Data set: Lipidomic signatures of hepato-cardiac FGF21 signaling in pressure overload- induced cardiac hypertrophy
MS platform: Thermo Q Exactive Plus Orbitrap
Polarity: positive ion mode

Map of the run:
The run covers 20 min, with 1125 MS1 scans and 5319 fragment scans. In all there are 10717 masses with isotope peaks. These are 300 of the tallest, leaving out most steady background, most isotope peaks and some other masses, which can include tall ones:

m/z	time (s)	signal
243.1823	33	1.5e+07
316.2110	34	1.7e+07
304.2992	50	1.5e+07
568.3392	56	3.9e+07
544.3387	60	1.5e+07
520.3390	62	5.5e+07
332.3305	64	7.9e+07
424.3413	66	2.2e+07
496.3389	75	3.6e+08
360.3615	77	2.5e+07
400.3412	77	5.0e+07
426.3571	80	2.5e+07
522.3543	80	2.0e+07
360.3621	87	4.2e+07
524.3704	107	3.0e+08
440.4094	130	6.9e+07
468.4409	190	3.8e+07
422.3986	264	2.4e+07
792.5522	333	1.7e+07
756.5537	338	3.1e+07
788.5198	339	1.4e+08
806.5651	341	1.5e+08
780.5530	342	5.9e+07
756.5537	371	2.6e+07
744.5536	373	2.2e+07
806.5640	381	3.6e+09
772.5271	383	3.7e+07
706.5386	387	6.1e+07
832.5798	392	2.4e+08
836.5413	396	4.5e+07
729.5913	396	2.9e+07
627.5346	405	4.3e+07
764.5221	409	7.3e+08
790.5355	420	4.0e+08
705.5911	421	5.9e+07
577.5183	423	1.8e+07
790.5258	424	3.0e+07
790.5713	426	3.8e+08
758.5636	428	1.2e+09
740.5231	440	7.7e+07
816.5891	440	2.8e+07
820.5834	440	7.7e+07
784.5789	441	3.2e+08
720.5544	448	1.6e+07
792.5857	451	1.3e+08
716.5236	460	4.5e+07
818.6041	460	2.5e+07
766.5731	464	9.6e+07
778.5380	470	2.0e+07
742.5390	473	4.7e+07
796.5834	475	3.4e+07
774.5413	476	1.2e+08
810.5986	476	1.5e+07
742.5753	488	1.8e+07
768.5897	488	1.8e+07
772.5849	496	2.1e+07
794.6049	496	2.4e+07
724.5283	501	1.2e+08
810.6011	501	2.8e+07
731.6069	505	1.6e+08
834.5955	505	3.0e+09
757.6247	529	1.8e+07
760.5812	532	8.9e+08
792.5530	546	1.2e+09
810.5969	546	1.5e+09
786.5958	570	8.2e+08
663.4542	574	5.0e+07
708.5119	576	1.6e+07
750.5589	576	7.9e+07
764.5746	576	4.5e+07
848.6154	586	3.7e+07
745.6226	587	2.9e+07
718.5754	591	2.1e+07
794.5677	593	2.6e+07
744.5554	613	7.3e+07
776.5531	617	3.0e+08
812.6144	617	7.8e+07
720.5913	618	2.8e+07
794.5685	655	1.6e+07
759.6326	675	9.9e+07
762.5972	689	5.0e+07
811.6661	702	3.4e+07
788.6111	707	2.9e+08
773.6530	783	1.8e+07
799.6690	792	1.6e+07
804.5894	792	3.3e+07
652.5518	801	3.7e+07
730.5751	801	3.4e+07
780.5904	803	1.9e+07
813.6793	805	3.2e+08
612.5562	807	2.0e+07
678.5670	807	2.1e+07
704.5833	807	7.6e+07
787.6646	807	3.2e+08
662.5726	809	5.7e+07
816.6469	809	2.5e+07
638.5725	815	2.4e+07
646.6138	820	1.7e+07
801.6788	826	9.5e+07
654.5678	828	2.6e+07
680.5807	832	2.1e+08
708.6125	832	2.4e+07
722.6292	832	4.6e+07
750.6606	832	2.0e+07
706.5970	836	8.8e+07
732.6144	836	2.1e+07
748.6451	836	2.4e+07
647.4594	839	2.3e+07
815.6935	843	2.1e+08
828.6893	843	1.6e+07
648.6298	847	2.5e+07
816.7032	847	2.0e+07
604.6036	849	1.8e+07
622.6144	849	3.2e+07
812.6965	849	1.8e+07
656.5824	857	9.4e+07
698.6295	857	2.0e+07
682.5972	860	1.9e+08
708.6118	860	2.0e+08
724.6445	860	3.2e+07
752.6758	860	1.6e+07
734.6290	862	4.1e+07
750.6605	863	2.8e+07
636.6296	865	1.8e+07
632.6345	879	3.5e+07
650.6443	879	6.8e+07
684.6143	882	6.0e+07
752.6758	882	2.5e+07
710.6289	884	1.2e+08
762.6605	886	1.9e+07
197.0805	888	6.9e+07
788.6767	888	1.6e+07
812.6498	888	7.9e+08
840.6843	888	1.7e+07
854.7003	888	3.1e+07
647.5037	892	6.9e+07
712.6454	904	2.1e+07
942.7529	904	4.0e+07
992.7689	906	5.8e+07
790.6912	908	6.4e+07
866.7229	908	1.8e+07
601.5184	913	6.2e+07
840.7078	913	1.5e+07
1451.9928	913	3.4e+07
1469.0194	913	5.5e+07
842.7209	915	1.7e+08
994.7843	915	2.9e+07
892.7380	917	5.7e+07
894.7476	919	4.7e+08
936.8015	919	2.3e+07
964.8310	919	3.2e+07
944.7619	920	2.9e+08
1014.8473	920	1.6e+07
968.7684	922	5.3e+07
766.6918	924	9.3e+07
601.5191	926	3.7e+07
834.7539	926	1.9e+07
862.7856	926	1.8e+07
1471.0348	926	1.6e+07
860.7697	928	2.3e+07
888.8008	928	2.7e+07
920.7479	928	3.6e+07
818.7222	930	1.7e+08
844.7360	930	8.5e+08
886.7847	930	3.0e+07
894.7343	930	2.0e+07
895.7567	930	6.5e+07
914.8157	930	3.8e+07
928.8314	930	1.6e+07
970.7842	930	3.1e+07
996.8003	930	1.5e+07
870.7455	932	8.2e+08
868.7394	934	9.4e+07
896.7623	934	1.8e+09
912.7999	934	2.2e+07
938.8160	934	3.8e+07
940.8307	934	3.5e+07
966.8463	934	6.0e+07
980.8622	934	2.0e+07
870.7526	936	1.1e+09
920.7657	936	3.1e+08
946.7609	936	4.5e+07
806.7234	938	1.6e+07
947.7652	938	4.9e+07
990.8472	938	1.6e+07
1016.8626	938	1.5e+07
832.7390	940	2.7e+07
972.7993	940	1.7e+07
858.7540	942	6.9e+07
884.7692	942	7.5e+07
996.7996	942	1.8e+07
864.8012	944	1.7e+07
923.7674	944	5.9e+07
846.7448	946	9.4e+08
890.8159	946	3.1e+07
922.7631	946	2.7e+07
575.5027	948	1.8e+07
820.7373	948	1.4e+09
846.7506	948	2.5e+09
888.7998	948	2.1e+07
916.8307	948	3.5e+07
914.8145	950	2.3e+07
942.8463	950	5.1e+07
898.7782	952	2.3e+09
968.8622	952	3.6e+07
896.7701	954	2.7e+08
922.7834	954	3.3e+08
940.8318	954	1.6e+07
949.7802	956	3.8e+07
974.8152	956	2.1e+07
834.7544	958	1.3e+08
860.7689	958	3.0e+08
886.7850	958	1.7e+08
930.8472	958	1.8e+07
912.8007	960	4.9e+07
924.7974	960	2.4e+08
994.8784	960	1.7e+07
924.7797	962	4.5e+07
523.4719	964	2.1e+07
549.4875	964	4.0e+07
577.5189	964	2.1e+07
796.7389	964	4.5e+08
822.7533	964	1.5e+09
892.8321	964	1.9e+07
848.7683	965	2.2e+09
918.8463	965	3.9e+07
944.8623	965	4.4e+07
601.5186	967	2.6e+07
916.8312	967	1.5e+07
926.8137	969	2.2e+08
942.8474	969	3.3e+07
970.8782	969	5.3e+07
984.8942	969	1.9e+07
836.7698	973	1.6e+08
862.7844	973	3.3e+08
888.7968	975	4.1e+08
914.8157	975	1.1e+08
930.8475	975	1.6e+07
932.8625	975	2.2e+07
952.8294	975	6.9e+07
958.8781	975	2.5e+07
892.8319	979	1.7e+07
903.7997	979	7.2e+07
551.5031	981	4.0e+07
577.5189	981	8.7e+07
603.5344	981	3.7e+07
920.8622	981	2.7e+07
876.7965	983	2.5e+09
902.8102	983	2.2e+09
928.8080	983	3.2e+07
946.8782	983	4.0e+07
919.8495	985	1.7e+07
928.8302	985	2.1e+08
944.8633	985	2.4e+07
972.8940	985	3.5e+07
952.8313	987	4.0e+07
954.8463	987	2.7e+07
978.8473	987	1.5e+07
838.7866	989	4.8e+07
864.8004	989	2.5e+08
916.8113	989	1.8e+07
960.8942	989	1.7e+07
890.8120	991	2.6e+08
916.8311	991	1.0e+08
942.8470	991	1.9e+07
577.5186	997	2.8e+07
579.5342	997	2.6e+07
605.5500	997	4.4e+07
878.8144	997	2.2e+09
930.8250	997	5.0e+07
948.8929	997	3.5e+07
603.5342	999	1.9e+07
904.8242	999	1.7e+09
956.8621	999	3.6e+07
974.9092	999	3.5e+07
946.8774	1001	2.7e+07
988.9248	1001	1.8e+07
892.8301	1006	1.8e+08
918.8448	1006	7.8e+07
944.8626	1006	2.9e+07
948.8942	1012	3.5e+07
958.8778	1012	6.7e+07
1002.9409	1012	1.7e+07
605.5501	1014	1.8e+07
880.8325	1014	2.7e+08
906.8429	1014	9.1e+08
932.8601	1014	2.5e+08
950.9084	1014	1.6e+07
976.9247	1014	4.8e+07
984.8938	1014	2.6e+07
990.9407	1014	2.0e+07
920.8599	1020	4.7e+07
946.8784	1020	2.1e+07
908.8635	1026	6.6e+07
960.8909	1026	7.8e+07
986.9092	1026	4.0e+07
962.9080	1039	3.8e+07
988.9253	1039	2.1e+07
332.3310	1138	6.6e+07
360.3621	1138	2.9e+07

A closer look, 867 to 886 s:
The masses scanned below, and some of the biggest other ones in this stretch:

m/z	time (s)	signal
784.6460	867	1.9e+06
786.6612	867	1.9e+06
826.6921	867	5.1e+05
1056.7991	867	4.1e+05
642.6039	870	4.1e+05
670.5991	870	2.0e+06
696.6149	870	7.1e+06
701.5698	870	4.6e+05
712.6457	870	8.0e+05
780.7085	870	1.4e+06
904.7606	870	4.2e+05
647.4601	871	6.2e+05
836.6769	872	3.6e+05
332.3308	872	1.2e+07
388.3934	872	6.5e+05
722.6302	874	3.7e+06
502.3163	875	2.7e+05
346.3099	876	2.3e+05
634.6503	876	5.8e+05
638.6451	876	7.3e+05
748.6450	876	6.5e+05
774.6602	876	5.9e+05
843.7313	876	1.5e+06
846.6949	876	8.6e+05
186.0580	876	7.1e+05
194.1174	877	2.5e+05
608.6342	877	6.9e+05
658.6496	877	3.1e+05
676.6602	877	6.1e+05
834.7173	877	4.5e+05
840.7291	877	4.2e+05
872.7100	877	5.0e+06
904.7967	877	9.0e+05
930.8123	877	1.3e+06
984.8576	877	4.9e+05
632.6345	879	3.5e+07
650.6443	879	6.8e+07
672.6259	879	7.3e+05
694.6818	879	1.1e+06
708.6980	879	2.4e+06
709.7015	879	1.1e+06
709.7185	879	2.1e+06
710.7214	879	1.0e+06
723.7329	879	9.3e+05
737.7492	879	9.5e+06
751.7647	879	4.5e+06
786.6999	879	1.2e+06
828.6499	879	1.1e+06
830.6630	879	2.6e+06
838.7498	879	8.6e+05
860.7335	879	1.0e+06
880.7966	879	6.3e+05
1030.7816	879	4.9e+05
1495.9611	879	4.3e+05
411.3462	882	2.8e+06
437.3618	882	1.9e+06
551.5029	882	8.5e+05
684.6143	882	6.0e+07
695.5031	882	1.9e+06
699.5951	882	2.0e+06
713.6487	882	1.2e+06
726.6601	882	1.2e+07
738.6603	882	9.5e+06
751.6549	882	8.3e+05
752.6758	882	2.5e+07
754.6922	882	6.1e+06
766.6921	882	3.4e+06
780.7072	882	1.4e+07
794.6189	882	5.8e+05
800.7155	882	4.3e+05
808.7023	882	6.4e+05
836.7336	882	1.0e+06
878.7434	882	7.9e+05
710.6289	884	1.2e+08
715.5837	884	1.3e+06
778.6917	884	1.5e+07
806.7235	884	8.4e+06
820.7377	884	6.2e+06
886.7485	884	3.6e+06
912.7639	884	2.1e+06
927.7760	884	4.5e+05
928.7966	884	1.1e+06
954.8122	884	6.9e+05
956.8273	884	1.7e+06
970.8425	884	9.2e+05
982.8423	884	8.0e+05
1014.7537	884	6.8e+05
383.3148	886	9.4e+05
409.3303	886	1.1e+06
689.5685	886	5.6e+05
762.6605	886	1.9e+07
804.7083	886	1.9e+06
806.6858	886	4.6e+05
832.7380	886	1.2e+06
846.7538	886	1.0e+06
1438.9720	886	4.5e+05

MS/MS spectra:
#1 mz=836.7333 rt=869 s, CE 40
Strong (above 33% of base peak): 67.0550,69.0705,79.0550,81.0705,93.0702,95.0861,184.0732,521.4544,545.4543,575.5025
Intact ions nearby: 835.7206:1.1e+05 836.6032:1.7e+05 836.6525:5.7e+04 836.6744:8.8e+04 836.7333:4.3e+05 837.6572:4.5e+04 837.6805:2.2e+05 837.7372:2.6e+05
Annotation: Low-mass fragments fit 95.0861 C7H11+, 93.0702 C7H9+, 81.0705 C6H9+, 79.0550 C6H7+, 69.0705 C5H9+, 67.0550 C5H7+.

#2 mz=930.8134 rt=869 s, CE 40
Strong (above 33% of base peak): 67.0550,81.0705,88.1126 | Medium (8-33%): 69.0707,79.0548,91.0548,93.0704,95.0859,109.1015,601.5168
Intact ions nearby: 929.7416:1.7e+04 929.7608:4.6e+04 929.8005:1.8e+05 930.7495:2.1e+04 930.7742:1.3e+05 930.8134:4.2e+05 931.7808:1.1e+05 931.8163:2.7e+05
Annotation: Low-mass fragments fit 109.1015 C8H13+, 95.0859 C7H11+, 93.0704 C7H9+, 91.0548 C7H7+, 88.1126 C5H14N+, 81.0705 C6H9+, 79.0548 C6H7+, 69.0707 C5H9+, 67.0550 C5H7+.

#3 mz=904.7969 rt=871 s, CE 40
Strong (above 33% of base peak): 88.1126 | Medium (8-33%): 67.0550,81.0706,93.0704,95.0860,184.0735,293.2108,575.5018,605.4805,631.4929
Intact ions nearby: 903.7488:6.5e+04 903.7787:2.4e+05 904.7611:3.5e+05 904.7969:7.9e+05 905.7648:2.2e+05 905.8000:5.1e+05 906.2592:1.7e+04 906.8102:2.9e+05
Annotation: Low-mass fragments fit 95.0860 C7H11+, 93.0704 C7H9+, 88.1126 C5H14N+, 81.0706 C6H9+, 67.0550 C5H7+.

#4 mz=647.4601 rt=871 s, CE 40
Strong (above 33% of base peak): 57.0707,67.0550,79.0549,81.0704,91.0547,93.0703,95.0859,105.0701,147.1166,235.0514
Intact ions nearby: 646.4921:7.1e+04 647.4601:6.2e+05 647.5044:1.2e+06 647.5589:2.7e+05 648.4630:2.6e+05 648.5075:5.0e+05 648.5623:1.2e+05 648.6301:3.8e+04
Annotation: Low-mass fragments fit 147.1166 C11H15+, 105.0701 C8H9+, 95.0859 C7H11+, 93.0703 C7H9+, 91.0547 C7H7+, 81.0704 C6H9+, 79.0549 C6H7+, 67.0550 C5H7+, 57.0707 C4H9+. Often a marker: 91.0547 (benzyl or tropylium); isomers are possible. Candidate ion formulas, none certain: C42H64O3P+ 0.22; C37H63N2O7+ 0.09. The spectrum may be mixed.

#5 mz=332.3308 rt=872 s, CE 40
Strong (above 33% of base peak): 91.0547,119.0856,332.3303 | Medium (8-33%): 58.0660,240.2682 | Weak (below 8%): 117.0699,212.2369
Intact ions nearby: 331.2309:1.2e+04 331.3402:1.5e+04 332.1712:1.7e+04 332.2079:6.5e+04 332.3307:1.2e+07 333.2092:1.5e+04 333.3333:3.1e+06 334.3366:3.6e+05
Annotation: Ion formula probably C23H42N+. Confidence 0.79.
Annotated peaks:
  m/z 58.0660 C3H8N+
  m/z 91.0547 C7H7+
  m/z 117.0699 C9H9+
  m/z 119.0856 C9H11+
  m/z 212.2369 C14H30N+
  m/z 240.2682 C16H34N+ (C7H8 lost)
  m/z 332.3303 C23H42N+ precursor
Structure candidates for C23H42N [M]+, most likely first:
  dodecyl-[(4-ethylphenyl)methyl]-dimethylazanium, CCCCCCCCCCCC[N+](C)(C)Cc1ccc(CC)cc1: 0.27
  Benzyl-dimethyl-tetradecylammonium, CCCCCCCCCCCCCC[N+](C)(C)Cc1ccccc1: 0.08
  dodecyl-dimethyl-(1-phenylpropan-2-yl)azanium, CCCCCCCCCCCC[N+](C)(C)C(C)Cc1ccccc1: 0.06
  something else: 0.59

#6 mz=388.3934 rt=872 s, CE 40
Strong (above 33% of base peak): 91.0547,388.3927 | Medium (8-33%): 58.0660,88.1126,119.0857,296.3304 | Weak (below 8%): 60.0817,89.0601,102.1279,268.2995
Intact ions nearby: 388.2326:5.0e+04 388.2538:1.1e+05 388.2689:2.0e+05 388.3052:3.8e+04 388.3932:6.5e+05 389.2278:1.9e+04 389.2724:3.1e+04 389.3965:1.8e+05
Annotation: Composition C27H50N+; not identified further. Confidence 1.00. Likely class: Benzene and substituted derivatives.
Annotated peaks:
  m/z 58.0660 C3H8N+
  m/z 60.0817 C3H10N+
  m/z 88.1126 C5H14N+
  m/z 91.0547 C7H7+
  m/z 102.1279 C6H16N+
  m/z 119.0857 C9H11+
  m/z 268.2995 C18H38N+
  m/z 296.3304 C20H42N+ (C7H8 lost)
  m/z 388.3927 C27H50N+ precursor

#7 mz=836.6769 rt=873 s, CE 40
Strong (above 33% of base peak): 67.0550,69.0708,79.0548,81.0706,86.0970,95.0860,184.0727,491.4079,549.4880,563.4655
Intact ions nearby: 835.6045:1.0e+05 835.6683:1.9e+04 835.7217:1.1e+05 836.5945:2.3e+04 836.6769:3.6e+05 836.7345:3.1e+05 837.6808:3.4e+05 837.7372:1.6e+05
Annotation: Low-mass fragments fit 95.0860 C7H11+, 86.0970 C5H12N+, 81.0706 C6H9+, 79.0548 C6H7+, 69.0708 C5H9+, 67.0550 C5H7+. The spectrum may be mixed.

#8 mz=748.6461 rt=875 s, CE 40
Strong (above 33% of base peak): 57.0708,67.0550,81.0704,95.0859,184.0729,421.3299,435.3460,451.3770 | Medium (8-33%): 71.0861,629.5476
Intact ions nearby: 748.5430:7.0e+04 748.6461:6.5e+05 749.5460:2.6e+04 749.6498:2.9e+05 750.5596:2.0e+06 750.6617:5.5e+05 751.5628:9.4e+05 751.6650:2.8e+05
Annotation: The ion is best explained as C46H86NO6+.
Annotated peaks:
  m/z 57.0708 C4H9+
  m/z 67.0550 C5H7+
  m/z 71.0861 C5H11+
  m/z 81.0704 C6H9+
  m/z 95.0859 C7H11+
  m/z 435.3460 C27H47O4+
  m/z 451.3770 C28H51O4+

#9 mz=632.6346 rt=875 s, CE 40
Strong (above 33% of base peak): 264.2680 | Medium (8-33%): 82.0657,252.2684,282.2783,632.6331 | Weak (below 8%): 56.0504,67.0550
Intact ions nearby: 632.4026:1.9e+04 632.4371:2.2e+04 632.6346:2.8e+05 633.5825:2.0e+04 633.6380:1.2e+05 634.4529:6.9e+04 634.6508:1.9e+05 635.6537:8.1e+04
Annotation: Composition C42H82NO2+; not identified further. Confidence 1.00. Likely class: Sphingolipids.
Annotated peaks:
  m/z 56.0504 C3H6N+
  m/z 67.0550 C5H7+
  m/z 82.0657 C5H8N+
  m/z 252.2684 C17H34N+
  m/z 264.2680 C18H34N+
  m/z 632.6331 C42H82NO2+ precursor

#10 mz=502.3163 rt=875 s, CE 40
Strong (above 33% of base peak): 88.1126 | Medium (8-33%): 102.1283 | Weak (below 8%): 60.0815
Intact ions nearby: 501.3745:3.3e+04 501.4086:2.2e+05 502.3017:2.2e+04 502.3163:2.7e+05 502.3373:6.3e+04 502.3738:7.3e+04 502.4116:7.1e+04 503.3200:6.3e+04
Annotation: Ion formula probably C29H44NO6+. This spectrum alone may not be enough to confirm it. Confidence 0.78.

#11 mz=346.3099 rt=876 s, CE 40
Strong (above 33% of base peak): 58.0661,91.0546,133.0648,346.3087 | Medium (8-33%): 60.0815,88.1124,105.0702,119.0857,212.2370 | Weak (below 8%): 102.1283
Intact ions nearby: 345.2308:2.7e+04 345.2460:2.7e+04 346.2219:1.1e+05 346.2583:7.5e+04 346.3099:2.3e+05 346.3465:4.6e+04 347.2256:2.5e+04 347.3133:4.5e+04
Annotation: Candidate ion formulas, none certain: C23H40NO+ 0.94. Top candidate: [M+H]+ of C23H39NO. Assuming C23H40NO+: peaks explained: 212.2370 C14H30N+, 133.0648 C9H9O+, 119.0857 C9H11+, 105.0702 C8H9+, 102.1283 C6H16N+, 91.0546 C7H7+, 88.1124 C5H14N+, 60.0815 C3H10N+, 58.0661 C3H8N+. The spectrum may be mixed.

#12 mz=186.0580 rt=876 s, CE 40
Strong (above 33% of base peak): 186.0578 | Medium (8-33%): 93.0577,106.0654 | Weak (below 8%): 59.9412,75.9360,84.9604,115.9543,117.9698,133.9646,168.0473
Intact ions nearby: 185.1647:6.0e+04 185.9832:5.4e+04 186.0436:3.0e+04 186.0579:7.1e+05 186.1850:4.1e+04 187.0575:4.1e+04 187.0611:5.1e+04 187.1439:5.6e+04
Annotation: Ion formula probably C8H12NO2S+. This spectrum alone may not be enough to confirm it. Confidence 0.66.
Annotated peaks:
  m/z 93.0577 C6H7N+•
  m/z 106.0654 C7H8N+ (CH4O2S lost)
  m/z 168.0473 C8H10NOS+ (H2O lost)
  m/z 186.0578 C8H12NO2S+ precursor

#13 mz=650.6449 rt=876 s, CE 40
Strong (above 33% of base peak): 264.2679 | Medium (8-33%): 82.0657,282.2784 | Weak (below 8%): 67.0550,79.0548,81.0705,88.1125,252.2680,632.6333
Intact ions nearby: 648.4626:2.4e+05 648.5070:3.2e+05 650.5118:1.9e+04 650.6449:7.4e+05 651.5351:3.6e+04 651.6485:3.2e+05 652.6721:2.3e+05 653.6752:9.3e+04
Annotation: Fragments are those of a ceramide. Mass fits Cer 18:1;O2/24:0, C42H83NO3, as [M+H]+.
Annotated peaks:
  m/z 67.0550 C5H7+
  m/z 79.0548 C6H7+
  m/z 81.0705 C6H9+
  m/z 82.0657 C5H8N+
  m/z 88.1125 C5H14N+
  m/z 252.2680 C17H34N+
  m/z 264.2679 C18H34N+
  m/z 282.2784 C18H36NO+
  m/z 632.6333 C42H82NO2+ (H2O lost)

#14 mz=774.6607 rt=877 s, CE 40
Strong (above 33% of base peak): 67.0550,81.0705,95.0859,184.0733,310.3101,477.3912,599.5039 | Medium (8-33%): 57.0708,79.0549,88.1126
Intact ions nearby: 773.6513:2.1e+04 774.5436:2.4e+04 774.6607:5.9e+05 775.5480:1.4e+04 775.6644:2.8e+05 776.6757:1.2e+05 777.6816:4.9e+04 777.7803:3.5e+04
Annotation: Precursor ion composition C48H88NO6+; no structure assigned.
Annotated peaks:
  m/z 57.0708 C4H9+
  m/z 67.0550 C5H7+
  m/z 79.0549 C6H7+
  m/z 81.0705 C6H9+
  m/z 88.1126 C5H14N+
  m/z 95.0859 C7H11+
  m/z 310.3101 C20H40NO+
  m/z 599.5039 C39H67O4+

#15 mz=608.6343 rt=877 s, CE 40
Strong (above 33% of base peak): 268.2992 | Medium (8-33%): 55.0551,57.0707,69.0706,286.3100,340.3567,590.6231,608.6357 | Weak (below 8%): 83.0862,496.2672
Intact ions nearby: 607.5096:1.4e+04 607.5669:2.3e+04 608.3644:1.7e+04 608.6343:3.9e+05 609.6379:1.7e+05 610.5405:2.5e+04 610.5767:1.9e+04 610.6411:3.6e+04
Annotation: C40H82NO2+; most likely C40H81NO2 as [M+H]+. No structure assigned. Confidence 0.84.
Annotated peaks:
  m/z 55.0551 C4H7+
  m/z 57.0707 C4H9+
  m/z 69.0706 C5H9+
  m/z 83.0862 C6H11+
  m/z 268.2992 C18H38N+
  m/z 286.3100 C18H40NO+
  m/z 340.3567 C22H46NO+
  m/z 590.6231 C40H80NO+ (H2O lost)
  m/z 608.6357 C40H82NO2+ precursor

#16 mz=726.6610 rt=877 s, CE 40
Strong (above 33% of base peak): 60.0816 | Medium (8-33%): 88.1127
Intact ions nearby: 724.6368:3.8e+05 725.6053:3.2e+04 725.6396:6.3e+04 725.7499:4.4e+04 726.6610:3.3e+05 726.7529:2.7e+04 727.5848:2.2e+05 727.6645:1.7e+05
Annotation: Composition C44H88NO6+; not identified further. Confidence 0.95.

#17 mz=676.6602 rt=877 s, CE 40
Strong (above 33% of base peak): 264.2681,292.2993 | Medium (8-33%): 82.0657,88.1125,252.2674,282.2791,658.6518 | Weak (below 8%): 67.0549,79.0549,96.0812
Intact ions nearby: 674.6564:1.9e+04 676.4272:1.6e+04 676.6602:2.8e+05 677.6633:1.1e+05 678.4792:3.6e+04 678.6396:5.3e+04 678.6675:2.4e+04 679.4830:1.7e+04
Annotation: Lipid: Cer 44:2;O2 (C44H85NO3, [M+H]+).
Annotated peaks:
  m/z 67.0549 C5H7+
  m/z 79.0549 C6H7+
  m/z 82.0657 C5H8N+
  m/z 88.1125 C5H14N+
  m/z 96.0812 C6H10N+
  m/z 264.2681 C18H34N+
  m/z 282.2791 C18H36NO+
  m/z 292.2993 C20H38N+
  m/z 658.6518 C44H84NO2+ (H2O lost)

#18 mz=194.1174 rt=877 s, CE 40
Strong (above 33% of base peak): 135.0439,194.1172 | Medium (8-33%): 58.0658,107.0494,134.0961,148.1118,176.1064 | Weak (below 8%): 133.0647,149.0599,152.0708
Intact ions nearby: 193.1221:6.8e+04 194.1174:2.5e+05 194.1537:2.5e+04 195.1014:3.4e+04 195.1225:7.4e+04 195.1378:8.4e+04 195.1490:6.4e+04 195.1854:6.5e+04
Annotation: Tentatively (4-carboxyphenyl)methyl-trimethylazanium, C[N+](C)(C)Cc1ccc(C(=O)O)cc1 (C11H16NO2, [M]+). Confidence 0.53.
Annotated peaks:
  m/z 58.0658 C3H8N+
  m/z 107.0494 C7H7O+ (C4H9NO lost)
  m/z 133.0647 C9H9O+ (C2H7NO lost)
  m/z 134.0961 C9H12N+ (C2H4O2 lost)
  m/z 135.0439 C8H7O2+ (C3H9N lost)
  m/z 148.1118 C10H14N+ (CH2O2 lost)
  m/z 149.0599 C9H9O2+ (C2H7N lost)
  m/z 152.0708 C8H10NO2+ (C3H6 lost)
  m/z 194.1172 C11H16NO2+ precursor
Structure candidates for C11H16NO2 [M]+, most likely first:
  (4-carboxyphenyl)methyl-trimethylazanium, C[N+](C)(C)Cc1ccc(C(=O)O)cc1: 0.53
  (3-carboxyphenyl)methyl-trimethylazanium, C[N+](C)(C)Cc1cccc(C(=O)O)c1: 0.06
  something else: 0.41

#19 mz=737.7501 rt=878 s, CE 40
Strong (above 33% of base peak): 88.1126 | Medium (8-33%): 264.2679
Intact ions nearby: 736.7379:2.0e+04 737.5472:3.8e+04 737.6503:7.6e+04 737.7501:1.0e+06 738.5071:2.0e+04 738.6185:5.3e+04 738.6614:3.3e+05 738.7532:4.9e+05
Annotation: Formula C47H96N2O3 ([M+H]+), rings plus double bonds: 1. No structure assigned.
Annotated peaks:
  m/z 88.1126 C5H14N+
  m/z 264.2679 C18H34N+

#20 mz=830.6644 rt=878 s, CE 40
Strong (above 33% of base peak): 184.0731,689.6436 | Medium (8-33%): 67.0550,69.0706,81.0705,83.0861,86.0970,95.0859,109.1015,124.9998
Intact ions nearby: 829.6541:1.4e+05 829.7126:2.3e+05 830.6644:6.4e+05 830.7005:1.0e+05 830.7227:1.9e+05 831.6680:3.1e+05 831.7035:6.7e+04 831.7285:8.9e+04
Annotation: Composition C47H93NO8P+; not identified further. Confidence 0.99.
Annotated peaks:
  m/z 67.0550 C5H7+
  m/z 69.0706 C5H9+
  m/z 81.0705 C6H9+
  m/z 83.0861 C6H11+
  m/z 86.0970 C5H12N+
  m/z 95.0859 C7H11+
  m/z 109.1015 C8H13+
  m/z 124.9998 C2H6O4P+
  m/z 184.0731 C5H15NO4P+
  m/z 689.6436 C45H85O4+

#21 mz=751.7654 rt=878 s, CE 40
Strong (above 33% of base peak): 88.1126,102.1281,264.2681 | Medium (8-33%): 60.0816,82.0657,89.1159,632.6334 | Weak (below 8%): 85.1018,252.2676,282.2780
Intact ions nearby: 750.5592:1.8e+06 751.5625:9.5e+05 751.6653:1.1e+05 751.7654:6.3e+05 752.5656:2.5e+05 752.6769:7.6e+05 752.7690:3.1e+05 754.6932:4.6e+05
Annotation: Tentatively the lipid Cer 48:1;O2 (C48H95NO3, [M+NH4]+). Confidence 0.56. The spectrum may be mixed.
Annotated peaks:
  m/z 60.0816 C3H10N+
  m/z 82.0657 C5H8N+
  m/z 85.1018 C6H13+
  m/z 88.1126 C5H14N+
  m/z 102.1281 C6H16N+
  m/z 264.2681 C18H34N+

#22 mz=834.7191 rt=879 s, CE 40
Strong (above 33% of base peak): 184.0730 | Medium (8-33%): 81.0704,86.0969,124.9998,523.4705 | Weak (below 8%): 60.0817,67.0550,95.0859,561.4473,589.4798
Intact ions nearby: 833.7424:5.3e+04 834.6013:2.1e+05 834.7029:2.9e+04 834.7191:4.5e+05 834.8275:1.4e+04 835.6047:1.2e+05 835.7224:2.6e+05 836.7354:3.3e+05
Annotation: Low-mass fragments fit 95.0859 C7H11+, 86.0969 C5H12N+, 81.0704 C6H9+, 67.0550 C5H7+, 60.0817 C3H10N+.

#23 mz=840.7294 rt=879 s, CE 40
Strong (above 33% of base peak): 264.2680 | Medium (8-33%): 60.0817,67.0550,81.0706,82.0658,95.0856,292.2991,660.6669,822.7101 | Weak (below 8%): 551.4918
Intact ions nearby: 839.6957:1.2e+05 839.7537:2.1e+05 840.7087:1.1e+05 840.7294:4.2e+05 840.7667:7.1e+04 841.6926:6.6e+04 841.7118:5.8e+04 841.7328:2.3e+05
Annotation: HexCer 18:1;O2/26:0, C50H97NO8, [M+H]+; hexosylceramide by its class-specific fragments.
Annotated peaks:
  m/z 67.0550 C5H7+
  m/z 81.0706 C6H9+
  m/z 82.0658 C5H8N+
  m/z 95.0856 C7H11+
  m/z 264.2680 C18H34N+
  m/z 292.2991 C20H38N+
  m/z 660.6669 C44H86NO2+

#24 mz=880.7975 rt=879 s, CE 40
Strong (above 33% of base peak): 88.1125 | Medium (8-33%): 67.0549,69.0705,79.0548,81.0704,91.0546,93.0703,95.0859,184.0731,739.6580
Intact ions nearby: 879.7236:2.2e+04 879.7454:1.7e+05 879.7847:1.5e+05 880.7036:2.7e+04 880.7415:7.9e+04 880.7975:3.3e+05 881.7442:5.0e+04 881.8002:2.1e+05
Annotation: Low-mass fragments fit 95.0859 C7H11+, 93.0703 C7H9+, 91.0546 C7H7+, 88.1125 C5H14N+, 81.0704 C6H9+, 79.0548 C6H7+, 69.0705 C5H9+, 67.0549 C5H7+.

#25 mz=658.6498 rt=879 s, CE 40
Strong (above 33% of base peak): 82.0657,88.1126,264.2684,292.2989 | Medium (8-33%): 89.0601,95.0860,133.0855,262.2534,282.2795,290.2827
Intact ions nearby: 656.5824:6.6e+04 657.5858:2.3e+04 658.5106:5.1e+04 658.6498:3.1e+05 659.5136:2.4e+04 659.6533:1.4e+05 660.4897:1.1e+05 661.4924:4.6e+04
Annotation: Elutes with scan 17, and together they fit one molecule, C44H85NO3, as [M+H]+ there and [M+H-H2O]+ here. So this ion is probably C44H84NO2+.
Annotated peaks:
  m/z 82.0657 C5H8N+
  m/z 88.1126 C5H14N+
  m/z 95.0860 C7H11+
  m/z 262.2534 C18H32N+
  m/z 264.2684 C18H34N+
  m/z 282.2795 C18H36NO+

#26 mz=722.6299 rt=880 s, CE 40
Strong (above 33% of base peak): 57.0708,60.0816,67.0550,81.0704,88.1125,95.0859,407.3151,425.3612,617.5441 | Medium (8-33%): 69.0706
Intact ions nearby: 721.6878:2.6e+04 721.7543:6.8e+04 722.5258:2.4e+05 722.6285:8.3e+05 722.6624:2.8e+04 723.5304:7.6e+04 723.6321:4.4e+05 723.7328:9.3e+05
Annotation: Ion formula probably C44H84NO6+. Confidence 0.54.
Annotated peaks:
  m/z 57.0708 C4H9+
  m/z 67.0550 C5H7+
  m/z 69.0706 C5H9+
  m/z 81.0704 C6H9+
  m/z 95.0859 C7H11+
  m/z 407.3151 C25H43O4+

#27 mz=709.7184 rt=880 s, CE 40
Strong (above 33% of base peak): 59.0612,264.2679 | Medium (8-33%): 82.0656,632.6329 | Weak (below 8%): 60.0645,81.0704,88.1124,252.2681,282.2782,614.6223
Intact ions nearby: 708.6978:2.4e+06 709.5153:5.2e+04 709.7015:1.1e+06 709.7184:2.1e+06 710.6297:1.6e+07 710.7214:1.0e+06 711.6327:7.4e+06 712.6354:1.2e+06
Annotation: Ion formula probably C45H93N2O3+. Confidence 0.59.
Annotated peaks:
  m/z 59.0612 C2H7N2+
  m/z 81.0704 C6H9+
  m/z 82.0656 C5H8N+
  m/z 88.1124 C5H14N+
  m/z 252.2681 C17H34N+
  m/z 264.2679 C18H34N+
  m/z 614.6223 C42H80NO+
  m/z 632.6329 C42H82NO2+

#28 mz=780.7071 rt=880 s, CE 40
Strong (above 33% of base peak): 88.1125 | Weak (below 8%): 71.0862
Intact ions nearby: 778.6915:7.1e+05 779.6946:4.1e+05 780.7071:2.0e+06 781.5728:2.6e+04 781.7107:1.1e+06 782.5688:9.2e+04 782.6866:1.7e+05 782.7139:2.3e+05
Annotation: Composition C48H94NO6+; not identified further. Confidence 0.95.
Annotated peaks:
  m/z 71.0862 C5H11+

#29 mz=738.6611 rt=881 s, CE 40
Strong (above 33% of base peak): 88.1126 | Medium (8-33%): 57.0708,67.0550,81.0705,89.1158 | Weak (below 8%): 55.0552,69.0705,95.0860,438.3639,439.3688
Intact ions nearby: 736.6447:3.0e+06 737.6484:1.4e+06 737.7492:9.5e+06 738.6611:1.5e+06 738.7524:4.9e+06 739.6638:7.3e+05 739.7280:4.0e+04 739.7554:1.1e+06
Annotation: Ion formula probably C45H88NO6+. This spectrum alone may not be enough to confirm it. Confidence 0.68. The spectrum may be mixed.
Annotated peaks:
  m/z 55.0552 C4H7+
  m/z 57.0708 C4H9+
  m/z 67.0550 C5H7+
  m/z 69.0705 C5H9+
  m/z 81.0705 C6H9+
  m/z 95.0860 C7H11+

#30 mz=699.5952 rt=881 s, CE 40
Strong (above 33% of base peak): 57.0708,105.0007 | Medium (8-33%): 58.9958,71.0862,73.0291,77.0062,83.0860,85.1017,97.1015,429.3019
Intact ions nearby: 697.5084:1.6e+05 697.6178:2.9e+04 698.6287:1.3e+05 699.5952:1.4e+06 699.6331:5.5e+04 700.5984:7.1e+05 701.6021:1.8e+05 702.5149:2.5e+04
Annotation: C42H83O5S+; most likely C42H82O5S as [M+H]+. No structure assigned. Confidence 0.87.
Annotated peaks:
  m/z 57.0708 C4H9+
  m/z 58.9958 C2H3S+
  m/z 71.0862 C5H11+
  m/z 73.0291 C3H5O2+
  m/z 77.0062 C2H5OS+
  m/z 83.0860 C6H11+
  m/z 85.1017 C6H13+
  m/z 97.1015 C7H13+
  m/z 105.0007 C3H5O2S+

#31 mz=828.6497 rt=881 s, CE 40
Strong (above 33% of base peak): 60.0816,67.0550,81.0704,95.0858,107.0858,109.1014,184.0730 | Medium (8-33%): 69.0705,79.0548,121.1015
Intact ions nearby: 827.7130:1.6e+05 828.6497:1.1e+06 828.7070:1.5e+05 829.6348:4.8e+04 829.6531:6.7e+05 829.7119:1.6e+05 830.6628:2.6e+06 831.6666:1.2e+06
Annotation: The ion is best explained as C47H91NO8P+.
Annotated peaks:
  m/z 60.0816 C3H10N+
  m/z 67.0550 C5H7+
  m/z 69.0705 C5H9+
  m/z 79.0548 C6H7+
  m/z 81.0704 C6H9+
  m/z 95.0858 C7H11+
  m/z 107.0858 C8H11+
  m/z 109.1014 C8H13+
  m/z 121.1015 C9H13+
  m/z 184.0730 C5H15NO4P+

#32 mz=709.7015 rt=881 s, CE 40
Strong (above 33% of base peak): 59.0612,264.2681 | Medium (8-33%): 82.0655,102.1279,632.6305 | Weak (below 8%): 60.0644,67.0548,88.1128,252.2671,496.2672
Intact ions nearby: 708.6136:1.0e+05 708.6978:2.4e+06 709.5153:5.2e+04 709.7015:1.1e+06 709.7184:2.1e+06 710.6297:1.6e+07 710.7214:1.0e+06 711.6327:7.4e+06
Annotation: Low-mass fragments fit 102.1279 C6H16N+, 88.1128 C5H14N+, 82.0655 C5H8N+, 59.0612 C2H7N2+. The spectrum may be mixed.

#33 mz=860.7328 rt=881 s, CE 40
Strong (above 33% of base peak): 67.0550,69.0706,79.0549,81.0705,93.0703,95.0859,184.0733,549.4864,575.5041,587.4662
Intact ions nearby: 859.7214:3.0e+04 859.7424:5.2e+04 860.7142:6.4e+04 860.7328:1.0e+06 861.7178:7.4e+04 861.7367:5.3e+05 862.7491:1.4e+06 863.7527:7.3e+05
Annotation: Low-mass fragments fit 95.0859 C7H11+, 93.0703 C7H9+, 81.0705 C6H9+, 79.0549 C6H7+, 69.0706 C5H9+, 67.0550 C5H7+.

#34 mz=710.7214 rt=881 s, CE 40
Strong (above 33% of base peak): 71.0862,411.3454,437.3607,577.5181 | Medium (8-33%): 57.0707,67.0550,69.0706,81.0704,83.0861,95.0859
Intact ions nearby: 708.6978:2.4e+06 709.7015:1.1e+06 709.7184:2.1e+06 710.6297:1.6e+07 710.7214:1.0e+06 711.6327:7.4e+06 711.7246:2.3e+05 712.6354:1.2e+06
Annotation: Low-mass fragments fit 95.0859 C7H11+, 83.0861 C6H11+, 81.0704 C6H9+, 71.0862 C5H11+, 69.0706 C5H9+, 67.0550 C5H7+, 57.0707 C4H9+. The spectrum may be mixed.

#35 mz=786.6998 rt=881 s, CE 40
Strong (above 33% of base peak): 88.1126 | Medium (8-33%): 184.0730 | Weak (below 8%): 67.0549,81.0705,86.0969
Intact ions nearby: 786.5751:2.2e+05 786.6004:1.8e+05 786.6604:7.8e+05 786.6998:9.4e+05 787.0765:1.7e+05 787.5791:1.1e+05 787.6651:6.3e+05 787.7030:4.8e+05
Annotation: Low-mass fragments fit 88.1126 C5H14N+, 86.0969 C5H12N+, 81.0705 C6H9+, 67.0549 C5H7+. The spectrum may be mixed.

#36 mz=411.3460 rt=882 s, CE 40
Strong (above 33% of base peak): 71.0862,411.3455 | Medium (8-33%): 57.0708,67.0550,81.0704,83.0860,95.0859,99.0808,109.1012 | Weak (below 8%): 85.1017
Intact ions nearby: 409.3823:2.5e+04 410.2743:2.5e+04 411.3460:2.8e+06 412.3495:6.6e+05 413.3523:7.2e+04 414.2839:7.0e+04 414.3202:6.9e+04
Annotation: Composition C25H47O4+; not identified further. Possibly formed in the source. Confidence 1.00.
Annotated peaks:
  m/z 57.0708 C4H9+
  m/z 67.0550 C5H7+
  m/z 71.0862 C5H11+
  m/z 81.0704 C6H9+
  m/z 83.0860 C6H11+
  m/z 85.1017 C6H13+
  m/z 95.0859 C7H11+
  m/z 99.0808 C6H11O+
  m/z 109.1012 C8H13+
  m/z 411.3455 C25H47O4+ precursor

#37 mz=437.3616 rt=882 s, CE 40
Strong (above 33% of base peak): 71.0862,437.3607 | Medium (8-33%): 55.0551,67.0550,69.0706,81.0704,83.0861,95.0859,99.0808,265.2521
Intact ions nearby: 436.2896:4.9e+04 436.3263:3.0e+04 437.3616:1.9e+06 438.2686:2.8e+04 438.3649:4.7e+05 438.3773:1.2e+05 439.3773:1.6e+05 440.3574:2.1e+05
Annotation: Candidate ion formulas, none certain: C27H49O4+ 0.89. Top candidate: [M+H]+ of C27H48O4. Assuming C27H49O4+: assigned product ions: 265.2521 C18H33O+, 99.0808 C6H11O+, 95.0859 C7H11+, 83.0861 C6H11+, 81.0704 C6H9+, 71.0862 C5H11+, 69.0706 C5H9+, 67.0550 C5H7+, 55.0551 C4H7+.

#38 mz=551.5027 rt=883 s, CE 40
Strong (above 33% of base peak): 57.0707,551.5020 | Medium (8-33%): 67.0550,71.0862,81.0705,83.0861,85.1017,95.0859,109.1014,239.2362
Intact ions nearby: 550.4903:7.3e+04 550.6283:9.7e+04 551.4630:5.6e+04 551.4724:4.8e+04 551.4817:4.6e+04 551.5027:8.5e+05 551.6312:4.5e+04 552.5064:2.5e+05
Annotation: Composition C35H67O4+; not identified further. Confidence 1.00. Likely class: Glycerolipids.
Annotated peaks:
  m/z 57.0707 C4H9+
  m/z 67.0550 C5H7+
  m/z 71.0862 C5H11+
  m/z 81.0705 C6H9+
  m/z 83.0861 C6H11+
  m/z 85.1017 C6H13+
  m/z 95.0859 C7H11+
  m/z 109.1014 C8H13+
  m/z 239.2362 C16H31O+
  m/z 551.5020 C35H67O4+ precursor

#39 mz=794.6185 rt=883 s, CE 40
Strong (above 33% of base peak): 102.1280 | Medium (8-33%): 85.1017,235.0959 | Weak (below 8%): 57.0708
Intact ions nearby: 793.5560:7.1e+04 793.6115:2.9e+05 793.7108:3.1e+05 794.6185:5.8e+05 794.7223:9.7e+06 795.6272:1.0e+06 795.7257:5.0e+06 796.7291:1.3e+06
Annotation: Low-mass fragments fit 102.1280 C6H16N+, 85.1017 C6H13+. The spectrum may be mixed.

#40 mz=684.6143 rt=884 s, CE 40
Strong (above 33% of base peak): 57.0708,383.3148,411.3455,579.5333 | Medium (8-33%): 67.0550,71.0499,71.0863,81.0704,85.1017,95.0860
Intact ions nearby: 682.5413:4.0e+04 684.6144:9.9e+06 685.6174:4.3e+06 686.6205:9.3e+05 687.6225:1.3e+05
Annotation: Level 3: TG 38:0 | C41H78O6 | [M+NH4]+. Only the total of carbons and double bonds is known.
Annotated peaks:
  m/z 57.0708 C4H9+
  m/z 67.0550 C5H7+
  m/z 71.0499 C4H7O+
  m/z 71.0863 C5H11+
  m/z 81.0704 C6H9+
  m/z 85.1017 C6H13+
  m/z 95.0860 C7H11+
  m/z 383.3148 C23H43O4+
  m/z 579.5333 C37H71O4+

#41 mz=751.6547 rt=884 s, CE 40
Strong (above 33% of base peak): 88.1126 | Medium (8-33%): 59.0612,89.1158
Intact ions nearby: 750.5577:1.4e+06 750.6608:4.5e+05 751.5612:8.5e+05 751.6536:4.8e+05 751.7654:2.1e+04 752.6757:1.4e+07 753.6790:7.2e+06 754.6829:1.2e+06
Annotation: Ion formula probably C45H87N2O6+. Another ion of the same compound would help confirm this. Confidence 0.90. The spectrum may be mixed.
Annotated peaks:
  m/z 59.0612 C2H7N2+
  m/z 88.1126 C5H14N+

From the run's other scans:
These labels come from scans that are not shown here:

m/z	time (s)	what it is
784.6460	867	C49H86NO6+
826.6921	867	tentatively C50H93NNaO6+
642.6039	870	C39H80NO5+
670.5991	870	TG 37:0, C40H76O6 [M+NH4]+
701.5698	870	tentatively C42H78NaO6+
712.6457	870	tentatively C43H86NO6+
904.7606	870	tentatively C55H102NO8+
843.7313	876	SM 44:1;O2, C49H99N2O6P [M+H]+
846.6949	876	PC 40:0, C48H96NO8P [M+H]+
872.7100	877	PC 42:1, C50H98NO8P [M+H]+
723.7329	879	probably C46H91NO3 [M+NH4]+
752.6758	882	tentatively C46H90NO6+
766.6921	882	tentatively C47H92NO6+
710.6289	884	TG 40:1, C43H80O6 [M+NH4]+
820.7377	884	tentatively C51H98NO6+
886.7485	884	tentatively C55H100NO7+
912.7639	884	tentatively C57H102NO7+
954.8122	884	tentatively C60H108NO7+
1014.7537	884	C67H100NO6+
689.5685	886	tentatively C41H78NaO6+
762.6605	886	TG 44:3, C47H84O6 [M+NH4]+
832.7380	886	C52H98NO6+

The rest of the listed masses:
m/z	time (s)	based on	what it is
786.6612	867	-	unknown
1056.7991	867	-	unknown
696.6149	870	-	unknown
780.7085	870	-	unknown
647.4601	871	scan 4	unknown
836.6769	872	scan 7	unknown
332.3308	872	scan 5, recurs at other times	tentatively C23H42N+ (perhaps background, or a peak's tail)
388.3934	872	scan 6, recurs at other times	C27H50N+ (perhaps background, or a peak's tail)
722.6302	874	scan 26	tentatively C44H84NO6+
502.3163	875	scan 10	tentatively C29H44NO6+
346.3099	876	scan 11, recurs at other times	unknown (perhaps background, or a peak's tail)
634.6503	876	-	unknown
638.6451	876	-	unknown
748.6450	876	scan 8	C46H86NO6+
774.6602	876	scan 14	C48H88NO6+
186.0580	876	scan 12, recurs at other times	tentatively C8H12NO2S+ (perhaps background, or a peak's tail)
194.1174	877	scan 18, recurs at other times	tentatively (4-carboxyphenyl)methyl-trimethylazanium, C11H16NO2 [M]+, usually a lab contaminant (perhaps background, or a peak's tail)
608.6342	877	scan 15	probably C40H81NO2 [M+H]+
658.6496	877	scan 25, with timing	probably [M+H-H2O]+ of the molecule that gives 676.6602 (Cer 44:2;O2)
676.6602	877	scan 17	Cer 44:2;O2, C44H85NO3 [M+H]+
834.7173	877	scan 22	unknown
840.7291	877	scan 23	HexCer 18:1;O2/26:0, C50H97NO8 [M+H]+
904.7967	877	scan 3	unknown
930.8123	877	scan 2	unknown
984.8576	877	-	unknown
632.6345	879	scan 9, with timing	probably [M+H-H2O]+ of the molecule that gives 650.6443 (Cer 18:1;O2/24:0)
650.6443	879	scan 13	Cer 18:1;O2/24:0, C42H83NO3 [M+H]+
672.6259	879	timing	probably [M+Na]+ of the molecule that gives 650.6443 (Cer 18:1;O2/24:0)
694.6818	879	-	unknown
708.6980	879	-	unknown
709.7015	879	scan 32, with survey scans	probably an isotope peak of 708.6980
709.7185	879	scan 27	tentatively C45H93N2O3+
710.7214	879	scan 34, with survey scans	probably an isotope peak of 709.7185
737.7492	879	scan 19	probably C47H96N2O3 [M+H]+
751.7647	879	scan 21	tentatively Cer 48:1;O2, C48H95NO3 [M+NH4]+ (the spectrum may be mixed)
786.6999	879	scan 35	unknown
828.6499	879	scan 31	C47H91NO8P+
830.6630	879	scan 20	C47H93NO8P+
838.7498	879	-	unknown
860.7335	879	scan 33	unknown
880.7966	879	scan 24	unknown
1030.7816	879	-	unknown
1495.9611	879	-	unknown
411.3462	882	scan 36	C25H47O4+
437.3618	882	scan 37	unknown
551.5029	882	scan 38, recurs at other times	C35H67O4+ (perhaps background, or a peak's tail)
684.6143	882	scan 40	TG 38:0, C41H78O6 [M+NH4]+
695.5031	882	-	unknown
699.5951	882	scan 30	probably C42H82O5S [M+H]+
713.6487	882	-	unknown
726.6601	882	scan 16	C44H88NO6+
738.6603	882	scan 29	tentatively C45H88NO6+ (the spectrum may be mixed)
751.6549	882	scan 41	tentatively C45H87N2O6+ (the spectrum may be mixed)
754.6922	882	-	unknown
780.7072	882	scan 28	C48H94NO6+
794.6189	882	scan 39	unknown
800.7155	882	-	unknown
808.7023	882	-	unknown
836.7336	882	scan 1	unknown
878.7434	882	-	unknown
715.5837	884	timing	probably [M+Na]+ of the molecule that gives 710.6289 (TG 40:1)
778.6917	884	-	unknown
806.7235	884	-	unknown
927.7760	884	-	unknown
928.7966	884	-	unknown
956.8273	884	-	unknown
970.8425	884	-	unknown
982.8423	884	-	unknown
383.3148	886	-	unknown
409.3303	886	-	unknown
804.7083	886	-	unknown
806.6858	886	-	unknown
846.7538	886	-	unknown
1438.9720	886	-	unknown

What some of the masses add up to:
- At 877 s, 2 masses probably come from one molecule, Cer 44:2;O2 (C44H85NO3): 676.6602 [M+H]+ and 658.6496 [M+H-H2O]+.
- At 879 s, 3 masses probably come from one molecule, Cer 18:1;O2/24:0 (C42H83NO3): 650.6443 [M+H]+, 672.6259 [M+Na]+ and 632.6345 [M+H-H2O]+.
- At 884 s, 2 masses probably come from one molecule, TG 40:1 (C43H80O6): 710.6289 [M+NH4]+ and 715.5837 [M+Na]+.